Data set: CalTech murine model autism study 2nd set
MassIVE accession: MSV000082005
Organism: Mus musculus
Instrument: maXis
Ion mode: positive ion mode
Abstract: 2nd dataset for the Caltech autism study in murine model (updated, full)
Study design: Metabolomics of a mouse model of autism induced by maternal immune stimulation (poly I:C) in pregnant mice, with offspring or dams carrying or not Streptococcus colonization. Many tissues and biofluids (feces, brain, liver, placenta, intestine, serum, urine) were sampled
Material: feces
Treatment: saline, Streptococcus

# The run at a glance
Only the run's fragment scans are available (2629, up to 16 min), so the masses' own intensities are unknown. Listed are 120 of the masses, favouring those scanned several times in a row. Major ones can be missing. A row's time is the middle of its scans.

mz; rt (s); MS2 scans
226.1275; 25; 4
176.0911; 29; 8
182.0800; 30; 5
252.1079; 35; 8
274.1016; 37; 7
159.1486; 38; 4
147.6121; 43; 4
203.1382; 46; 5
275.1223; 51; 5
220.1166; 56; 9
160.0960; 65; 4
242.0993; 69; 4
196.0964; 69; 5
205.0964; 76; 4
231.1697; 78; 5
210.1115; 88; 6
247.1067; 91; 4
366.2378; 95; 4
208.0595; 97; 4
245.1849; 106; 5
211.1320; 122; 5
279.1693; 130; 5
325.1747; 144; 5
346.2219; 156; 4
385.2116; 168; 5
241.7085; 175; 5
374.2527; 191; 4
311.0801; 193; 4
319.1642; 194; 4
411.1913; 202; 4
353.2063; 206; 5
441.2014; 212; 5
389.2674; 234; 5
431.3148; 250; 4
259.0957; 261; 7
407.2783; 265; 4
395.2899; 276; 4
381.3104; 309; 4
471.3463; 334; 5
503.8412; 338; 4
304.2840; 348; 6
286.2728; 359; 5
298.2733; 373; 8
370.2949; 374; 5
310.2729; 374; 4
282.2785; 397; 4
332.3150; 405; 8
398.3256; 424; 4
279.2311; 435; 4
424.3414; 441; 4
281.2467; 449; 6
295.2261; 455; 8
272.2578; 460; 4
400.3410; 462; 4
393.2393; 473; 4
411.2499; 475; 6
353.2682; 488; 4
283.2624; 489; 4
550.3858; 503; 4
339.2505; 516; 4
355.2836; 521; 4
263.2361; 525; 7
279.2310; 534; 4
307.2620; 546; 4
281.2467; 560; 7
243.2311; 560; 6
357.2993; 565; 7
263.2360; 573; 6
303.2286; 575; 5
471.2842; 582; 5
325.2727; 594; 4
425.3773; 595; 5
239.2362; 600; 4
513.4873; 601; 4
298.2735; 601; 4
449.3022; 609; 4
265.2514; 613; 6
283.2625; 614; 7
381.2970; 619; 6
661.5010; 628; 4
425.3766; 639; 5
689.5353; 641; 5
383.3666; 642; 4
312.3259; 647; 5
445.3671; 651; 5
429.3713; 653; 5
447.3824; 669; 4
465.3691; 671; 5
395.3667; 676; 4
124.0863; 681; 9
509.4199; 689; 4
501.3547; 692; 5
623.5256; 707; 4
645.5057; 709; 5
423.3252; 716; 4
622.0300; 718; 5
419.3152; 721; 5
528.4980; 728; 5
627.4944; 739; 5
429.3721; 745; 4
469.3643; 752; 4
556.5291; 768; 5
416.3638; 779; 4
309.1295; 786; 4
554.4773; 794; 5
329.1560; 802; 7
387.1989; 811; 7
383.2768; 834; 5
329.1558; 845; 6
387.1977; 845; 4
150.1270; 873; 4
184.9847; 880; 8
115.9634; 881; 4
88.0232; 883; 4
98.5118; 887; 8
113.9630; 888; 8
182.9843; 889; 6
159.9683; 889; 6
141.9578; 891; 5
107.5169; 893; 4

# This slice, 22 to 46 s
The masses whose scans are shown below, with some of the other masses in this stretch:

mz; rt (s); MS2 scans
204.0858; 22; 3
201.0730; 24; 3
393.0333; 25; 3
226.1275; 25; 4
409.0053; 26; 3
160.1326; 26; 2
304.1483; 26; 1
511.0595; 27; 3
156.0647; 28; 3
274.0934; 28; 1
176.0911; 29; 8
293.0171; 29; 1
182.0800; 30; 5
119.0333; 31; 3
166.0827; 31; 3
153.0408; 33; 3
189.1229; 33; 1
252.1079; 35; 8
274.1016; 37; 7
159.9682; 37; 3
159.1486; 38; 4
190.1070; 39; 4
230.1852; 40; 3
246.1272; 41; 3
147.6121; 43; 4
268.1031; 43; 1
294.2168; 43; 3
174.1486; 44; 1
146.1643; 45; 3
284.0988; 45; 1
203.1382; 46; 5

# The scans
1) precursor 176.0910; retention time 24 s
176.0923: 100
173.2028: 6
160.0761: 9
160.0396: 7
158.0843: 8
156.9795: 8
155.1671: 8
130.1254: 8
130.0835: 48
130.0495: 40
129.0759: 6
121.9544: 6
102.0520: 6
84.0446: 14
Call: C7H14NO4+; most likely C7H13NO4 as [M+H]+. No structure assigned.

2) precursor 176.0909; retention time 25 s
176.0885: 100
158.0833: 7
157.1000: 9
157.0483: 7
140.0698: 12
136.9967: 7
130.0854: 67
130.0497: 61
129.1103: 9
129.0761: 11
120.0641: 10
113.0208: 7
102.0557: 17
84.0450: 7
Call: Mass differences fit 2 H2O to 140.0698, CH2O2 to 130.0854, C2H6O to 130.0497. By mass alone: 130.0497 C5H8NO3+. No formula scored well. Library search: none.

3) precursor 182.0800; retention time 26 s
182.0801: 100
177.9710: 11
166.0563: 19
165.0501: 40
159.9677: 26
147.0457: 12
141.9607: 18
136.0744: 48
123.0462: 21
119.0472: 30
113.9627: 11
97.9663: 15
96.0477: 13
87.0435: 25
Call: Ion formula probably C9H12NO3+.

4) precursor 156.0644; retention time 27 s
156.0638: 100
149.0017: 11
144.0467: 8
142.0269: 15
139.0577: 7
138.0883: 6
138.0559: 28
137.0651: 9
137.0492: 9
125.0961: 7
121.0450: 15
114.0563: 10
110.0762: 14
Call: Ion formula probably C7H10NO3+. This scan alone may not settle the call.

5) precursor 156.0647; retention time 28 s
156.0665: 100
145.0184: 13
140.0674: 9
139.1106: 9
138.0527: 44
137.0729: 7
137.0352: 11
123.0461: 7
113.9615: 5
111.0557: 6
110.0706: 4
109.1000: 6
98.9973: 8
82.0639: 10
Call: Mass differences fit H2O to 138.0527, C2H2O3 to 82.0639. By mass alone: 110.0706 C5H8N3+. No formula scored well. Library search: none.

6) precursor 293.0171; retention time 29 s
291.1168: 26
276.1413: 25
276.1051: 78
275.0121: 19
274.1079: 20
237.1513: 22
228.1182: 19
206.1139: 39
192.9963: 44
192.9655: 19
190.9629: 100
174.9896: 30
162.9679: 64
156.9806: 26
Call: No formula scored well. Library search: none.

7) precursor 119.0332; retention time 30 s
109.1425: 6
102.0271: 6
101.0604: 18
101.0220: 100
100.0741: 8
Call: C4H7O4+; most likely C4H6O4 as [M+H]+. No structure assigned. This scan alone may not settle the call. Confidence 0.82.
Peak formulas, by exact mass:
  101.0220 = C4H5O3+
Chance of each structure for C4H6O4 [M+H]+:
  Erythronolactone, O=C1OCC(O)C1O: 14%
  other: 86%

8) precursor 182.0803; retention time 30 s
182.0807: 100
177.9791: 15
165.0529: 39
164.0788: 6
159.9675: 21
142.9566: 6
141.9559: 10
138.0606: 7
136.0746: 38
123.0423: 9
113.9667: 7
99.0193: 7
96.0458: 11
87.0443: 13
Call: C9H12NO3+; most likely C9H11NO3 as [M+H]+. No structure assigned.

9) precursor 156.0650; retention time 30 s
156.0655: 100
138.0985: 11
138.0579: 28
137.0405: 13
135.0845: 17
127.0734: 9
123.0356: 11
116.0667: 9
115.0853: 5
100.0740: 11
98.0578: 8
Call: Ion formula probably C7H10NO3+. This scan alone may not settle the call.

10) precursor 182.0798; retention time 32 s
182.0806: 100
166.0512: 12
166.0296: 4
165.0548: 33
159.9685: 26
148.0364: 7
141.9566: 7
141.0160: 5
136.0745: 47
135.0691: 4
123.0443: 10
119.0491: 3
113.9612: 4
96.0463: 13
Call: [M+H]+ of C9H11NO3, probably Tyrosine, NC(Cc1ccc(O)cc1)C(=O)O. Confidence 0.78. Likely class: Carboxylic acids and derivatives.
Peak formulas, by exact mass:
  182.0806 = C9H12NO3+ (precursor)
  165.0548 = C9H9O3+
  136.0745 = C8H10NO+ tyrosine immonium
  123.0443 = C7H7O2+
  119.0491 = C8H7O+
Chance of each structure for C9H11NO3 [M+H]+:
  Tyrosine, NC(Cc1ccc(O)cc1)C(=O)O: 78%
  other: 22%

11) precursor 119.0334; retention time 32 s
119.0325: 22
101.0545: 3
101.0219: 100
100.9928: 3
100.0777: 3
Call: Ion formula probably C4H7O4+. This scan alone may not settle the call.

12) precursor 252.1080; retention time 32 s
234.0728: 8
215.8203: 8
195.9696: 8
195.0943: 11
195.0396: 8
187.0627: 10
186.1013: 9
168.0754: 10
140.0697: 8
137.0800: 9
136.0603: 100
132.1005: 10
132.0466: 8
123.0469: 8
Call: Tentatively cordycepin, Nc1ncnc2c1ncn2C1OC(CO)CC1O or a related isomer (C10H13N5O3, [M+H]+). This scan alone may not settle the call. Confidence 0.51.
Peak formulas, by exact mass:
  168.0754 = C7H10N3O2+
  140.0697 = C7H10NO2+
  136.0603 = C5H6N5+
Chance of each structure for C10H13N5O3 [M+H]+:
  cordycepin, Nc1ncnc2c1ncn2C1OC(CO)CC1O: 9%
  5'-deoxyadenosine, CC1OC(n2cnc3c(N)ncnc32)C(O)C1O: 5%
  Oxetanocin A, Nc1ncnc2c1ncn2C1OC(CO)C1CO: 3%
  Nc1ncnc2c1ncn2C1OCC(CO)C1O: 3%
  5-(6-aminopurin-9-yl)-4-(hydroxymethyl)oxolan-3-ol, Nc1ncnc2c1ncn2C1OCC(O)C1CO: 3%
  other: 77%

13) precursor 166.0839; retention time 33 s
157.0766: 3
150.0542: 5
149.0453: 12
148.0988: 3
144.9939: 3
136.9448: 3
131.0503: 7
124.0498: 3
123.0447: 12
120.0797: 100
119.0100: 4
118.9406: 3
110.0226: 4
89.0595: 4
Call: By mass alone: 120.0797 C8H10N+. No formula scored well. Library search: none.

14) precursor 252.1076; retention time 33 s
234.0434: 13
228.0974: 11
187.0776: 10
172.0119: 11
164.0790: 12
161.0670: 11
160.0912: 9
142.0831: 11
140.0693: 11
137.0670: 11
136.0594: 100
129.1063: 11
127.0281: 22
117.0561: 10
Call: C10H14N5O3+; most likely C10H13N5O3 as [M+H]+. No structure assigned. This scan alone may not settle the call. Confidence 0.82.
Peak formulas, by exact mass:
  161.0670 = C4H9N4O3+
  140.0693 = C7H10NO2+
  117.0561 = C8H7N+•
Chance of each structure for C10H13N5O3 [M+H]+:
  cordycepin, Nc1ncnc2c1ncn2C1OC(CO)CC1O: 21%
  5'-deoxyadenosine, CC1OC(n2cnc3c(N)ncnc32)C(O)C1O: 6%
  Oxetanocin A, Nc1ncnc2c1ncn2C1OC(CO)C1CO: 5%
  other: 68%

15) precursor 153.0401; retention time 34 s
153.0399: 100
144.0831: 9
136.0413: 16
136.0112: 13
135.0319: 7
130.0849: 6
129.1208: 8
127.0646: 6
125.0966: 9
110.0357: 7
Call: The ion is C5H5N4O2+.

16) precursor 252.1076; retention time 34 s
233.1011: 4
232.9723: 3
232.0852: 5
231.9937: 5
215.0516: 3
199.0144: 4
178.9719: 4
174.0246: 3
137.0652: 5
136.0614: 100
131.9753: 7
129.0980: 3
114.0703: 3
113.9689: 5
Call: C10H14N5O3+; most likely C10H13N5O3 as [M+H]+. No structure assigned. This scan alone may not settle the call. Confidence 0.84.
Peak formulas, by exact mass:
  136.0614 = C5H6N5+
Chance of each structure for C10H13N5O3 [M+H]+:
  cordycepin, Nc1ncnc2c1ncn2C1OC(CO)CC1O: 23%
  5'-deoxyadenosine, CC1OC(n2cnc3c(N)ncnc32)C(O)C1O: 6%
  Oxetanocin A, Nc1ncnc2c1ncn2C1OC(CO)C1CO: 6%
  other: 65%

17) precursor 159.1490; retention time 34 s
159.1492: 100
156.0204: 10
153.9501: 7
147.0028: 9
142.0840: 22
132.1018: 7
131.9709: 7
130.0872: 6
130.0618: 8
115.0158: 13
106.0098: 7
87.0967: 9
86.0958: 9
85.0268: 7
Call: The ion is C8H19N2O+. This scan alone may not settle the call.

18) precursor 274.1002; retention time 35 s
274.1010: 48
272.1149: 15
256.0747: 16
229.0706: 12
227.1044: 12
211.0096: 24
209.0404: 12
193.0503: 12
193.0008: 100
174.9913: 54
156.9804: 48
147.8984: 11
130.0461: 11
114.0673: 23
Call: No formula scored well. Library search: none.

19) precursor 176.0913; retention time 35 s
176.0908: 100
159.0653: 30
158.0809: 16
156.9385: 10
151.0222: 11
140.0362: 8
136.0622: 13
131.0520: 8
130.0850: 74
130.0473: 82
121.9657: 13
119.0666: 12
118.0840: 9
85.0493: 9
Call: C7H14NO4+; most likely C7H13NO4 as [M+H]+. No structure assigned.

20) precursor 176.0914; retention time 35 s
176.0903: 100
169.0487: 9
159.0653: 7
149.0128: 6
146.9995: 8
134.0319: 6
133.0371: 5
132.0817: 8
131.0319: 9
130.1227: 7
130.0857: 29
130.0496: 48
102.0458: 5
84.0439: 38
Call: C7H14NO4+; most likely C7H13NO4 as [M+H]+. No structure assigned. Confidence 0.99. Likely class: Carboxylic acids and derivatives.
Peak formulas, by exact mass:
  176.0903 = C7H14NO4+ (precursor)
  159.0653 = C7H11O4+
  130.0857 = C6H12NO2+
  130.0496 = C5H8NO3+
  84.0439 = C4H6NO+
Chance of each structure for C7H13NO4 [M+H]+:
  Poly(gamma-ethyl L-glutamate), CCOC(=O)CCC(N)C(=O)O: 45%
  dimethyl 2-aminopentanedioate, COC(=O)CCC(N)C(=O)OC: 5%
  other: 50%

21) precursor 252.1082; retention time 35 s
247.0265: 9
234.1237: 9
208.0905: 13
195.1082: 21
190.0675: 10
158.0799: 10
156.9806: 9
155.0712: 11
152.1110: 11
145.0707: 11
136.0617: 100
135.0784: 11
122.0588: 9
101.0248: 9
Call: No formula scored well. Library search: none.

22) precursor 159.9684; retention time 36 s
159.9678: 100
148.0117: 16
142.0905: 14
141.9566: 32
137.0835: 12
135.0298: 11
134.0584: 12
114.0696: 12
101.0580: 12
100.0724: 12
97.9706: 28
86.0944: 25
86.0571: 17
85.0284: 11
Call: Mass differences fit H2O to 141.9566. No formula scored well. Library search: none.

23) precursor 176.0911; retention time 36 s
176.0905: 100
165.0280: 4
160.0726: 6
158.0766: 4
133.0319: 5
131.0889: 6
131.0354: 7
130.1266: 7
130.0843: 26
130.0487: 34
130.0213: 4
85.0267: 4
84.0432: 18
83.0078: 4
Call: C7H14NO4+; most likely C7H13NO4 as [M+H]+. No structure assigned.

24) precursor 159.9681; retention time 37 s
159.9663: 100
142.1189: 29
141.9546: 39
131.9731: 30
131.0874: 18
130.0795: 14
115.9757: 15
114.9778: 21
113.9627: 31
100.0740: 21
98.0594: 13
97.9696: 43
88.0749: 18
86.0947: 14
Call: Mass differences fit CO to 131.9731, CH2O2 to 113.9627. No formula scored well. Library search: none.

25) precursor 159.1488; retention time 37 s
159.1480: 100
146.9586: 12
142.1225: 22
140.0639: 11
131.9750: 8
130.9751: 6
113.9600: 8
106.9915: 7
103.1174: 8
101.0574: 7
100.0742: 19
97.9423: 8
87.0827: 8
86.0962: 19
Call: C8H19N2O+; most likely C8H18N2O as [M+H]+. No structure assigned.

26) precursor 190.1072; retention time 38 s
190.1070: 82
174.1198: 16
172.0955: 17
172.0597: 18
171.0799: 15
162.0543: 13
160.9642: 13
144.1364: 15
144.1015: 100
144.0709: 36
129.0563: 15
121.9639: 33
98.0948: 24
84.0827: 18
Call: The ion is C8H16NO4+.

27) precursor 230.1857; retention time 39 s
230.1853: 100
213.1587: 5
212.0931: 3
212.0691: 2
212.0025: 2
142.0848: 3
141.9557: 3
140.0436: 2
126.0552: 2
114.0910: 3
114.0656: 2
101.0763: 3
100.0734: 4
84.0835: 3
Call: Ion formula probably C11H24N3O2+.

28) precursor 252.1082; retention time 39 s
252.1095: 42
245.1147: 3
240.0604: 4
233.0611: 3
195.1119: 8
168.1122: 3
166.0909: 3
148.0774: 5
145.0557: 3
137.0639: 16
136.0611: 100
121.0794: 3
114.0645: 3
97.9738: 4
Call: The ion is C10H14N5O3+. Confidence 0.98.
Peak formulas, by exact mass:
  252.1095 = C10H14N5O3+ (precursor)
  136.0611 = C5H6N5+
Chance of each structure for C10H13N5O3 [M+H]+:
  cordycepin, Nc1ncnc2c1ncn2C1OC(CO)CC1O: 10%
  Oxetanocin A, Nc1ncnc2c1ncn2C1OC(CO)C1CO: 6%
  Nc1ncnc2c1ncn2C1OCC(CO)C1O: 5%
  other: 79%

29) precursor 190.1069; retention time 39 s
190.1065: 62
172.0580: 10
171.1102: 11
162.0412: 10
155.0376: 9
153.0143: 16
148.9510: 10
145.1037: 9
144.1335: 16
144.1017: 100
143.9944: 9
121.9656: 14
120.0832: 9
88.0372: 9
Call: The ion is C8H16NO4+. Confidence 0.99. Likely class: Carboxylic acids and derivatives.
Peak formulas, by exact mass:
  190.1065 = C8H16NO4+ (precursor)
  144.1017 = C7H14NO2+

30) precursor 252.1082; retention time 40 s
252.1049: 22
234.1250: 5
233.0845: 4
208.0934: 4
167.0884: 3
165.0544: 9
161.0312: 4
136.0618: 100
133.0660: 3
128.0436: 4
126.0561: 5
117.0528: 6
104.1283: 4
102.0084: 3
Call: C10H14N5O3+; most likely C10H13N5O3 as [M+H]+. No structure assigned. Confidence 0.91.
Peak formulas, by exact mass:
  136.0618 = C5H6N5+
Chance of each structure for C10H13N5O3 [M+H]+:
  cordycepin, Nc1ncnc2c1ncn2C1OC(CO)CC1O: 25%
  Oxetanocin A, Nc1ncnc2c1ncn2C1OC(CO)C1CO: 5%
  5'-deoxyadenosine, CC1OC(n2cnc3c(N)ncnc32)C(O)C1O: 4%
  5-(6-aminopurin-9-yl)-4-(hydroxymethyl)oxolan-3-ol, Nc1ncnc2c1ncn2C1OCC(O)C1CO: 3%
  other: 63%

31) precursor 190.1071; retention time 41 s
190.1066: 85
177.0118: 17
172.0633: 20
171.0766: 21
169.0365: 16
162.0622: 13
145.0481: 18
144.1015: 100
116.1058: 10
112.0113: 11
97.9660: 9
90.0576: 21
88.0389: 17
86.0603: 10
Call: The ion is C8H16NO4+. Confidence 0.99. Likely class: Carboxylic acids and derivatives.
Peak formulas, by exact mass:
  190.1066 = C8H16NO4+ (precursor)
  145.0481 = C6H9O4+
  144.1015 = C7H14NO2+
  116.1058 = C6H14NO+
  88.0389 = C3H6NO2+
  86.0603 = C4H8NO+

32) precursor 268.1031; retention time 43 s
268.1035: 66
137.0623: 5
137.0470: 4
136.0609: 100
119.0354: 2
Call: [M+H]+ of C10H13N5O4: Adenosine, Nc1ncnc2c1ncn2C1OC(CO)C(O)C1O. Confidence 0.92. Likely class: Purine nucleosides.
Peak formulas, by exact mass:
  268.1035 = C10H14N5O4+ (precursor)
  136.0609 = C5H6N5+ protonated adenine
Chance of each structure for C10H13N5O4 [M+H]+:
  Adenosine, Nc1ncnc2c1ncn2C1OC(CO)C(O)C1O: 92%
  other: 8%

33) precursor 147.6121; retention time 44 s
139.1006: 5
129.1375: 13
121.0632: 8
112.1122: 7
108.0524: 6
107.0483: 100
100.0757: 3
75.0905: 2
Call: No formula scored well. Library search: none.

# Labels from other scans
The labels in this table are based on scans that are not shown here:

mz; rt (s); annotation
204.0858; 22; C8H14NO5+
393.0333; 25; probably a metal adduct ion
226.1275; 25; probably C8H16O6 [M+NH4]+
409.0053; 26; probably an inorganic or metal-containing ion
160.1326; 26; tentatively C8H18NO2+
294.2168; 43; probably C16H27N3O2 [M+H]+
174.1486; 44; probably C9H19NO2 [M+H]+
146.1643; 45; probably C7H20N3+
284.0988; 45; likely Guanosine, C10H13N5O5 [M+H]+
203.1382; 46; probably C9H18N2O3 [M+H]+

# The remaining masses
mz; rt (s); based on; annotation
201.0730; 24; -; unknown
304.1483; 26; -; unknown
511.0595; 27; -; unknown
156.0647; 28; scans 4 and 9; tentatively C7H10NO3+
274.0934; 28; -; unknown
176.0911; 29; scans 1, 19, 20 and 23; probably C7H13NO4 [M+H]+
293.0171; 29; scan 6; unknown
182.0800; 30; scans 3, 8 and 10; likely Tyrosine, C9H11NO3 [M+H]+
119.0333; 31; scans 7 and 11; probably C4H6O4 [M+H]+
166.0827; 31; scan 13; unknown
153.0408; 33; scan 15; probably C5H5N4O2+
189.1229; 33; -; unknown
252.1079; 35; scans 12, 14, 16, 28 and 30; tentatively cordycepin or an isomer, C10H13N5O3 [M+H]+
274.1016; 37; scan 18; unknown
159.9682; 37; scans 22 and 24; unknown
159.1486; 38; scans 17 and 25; probably C8H18N2O [M+H]+
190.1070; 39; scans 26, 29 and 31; probably C8H16NO4+
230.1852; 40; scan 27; tentatively C11H24N3O2+
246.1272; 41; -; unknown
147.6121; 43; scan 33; unknown
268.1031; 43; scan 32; Adenosine, C10H13N5O4 [M+H]+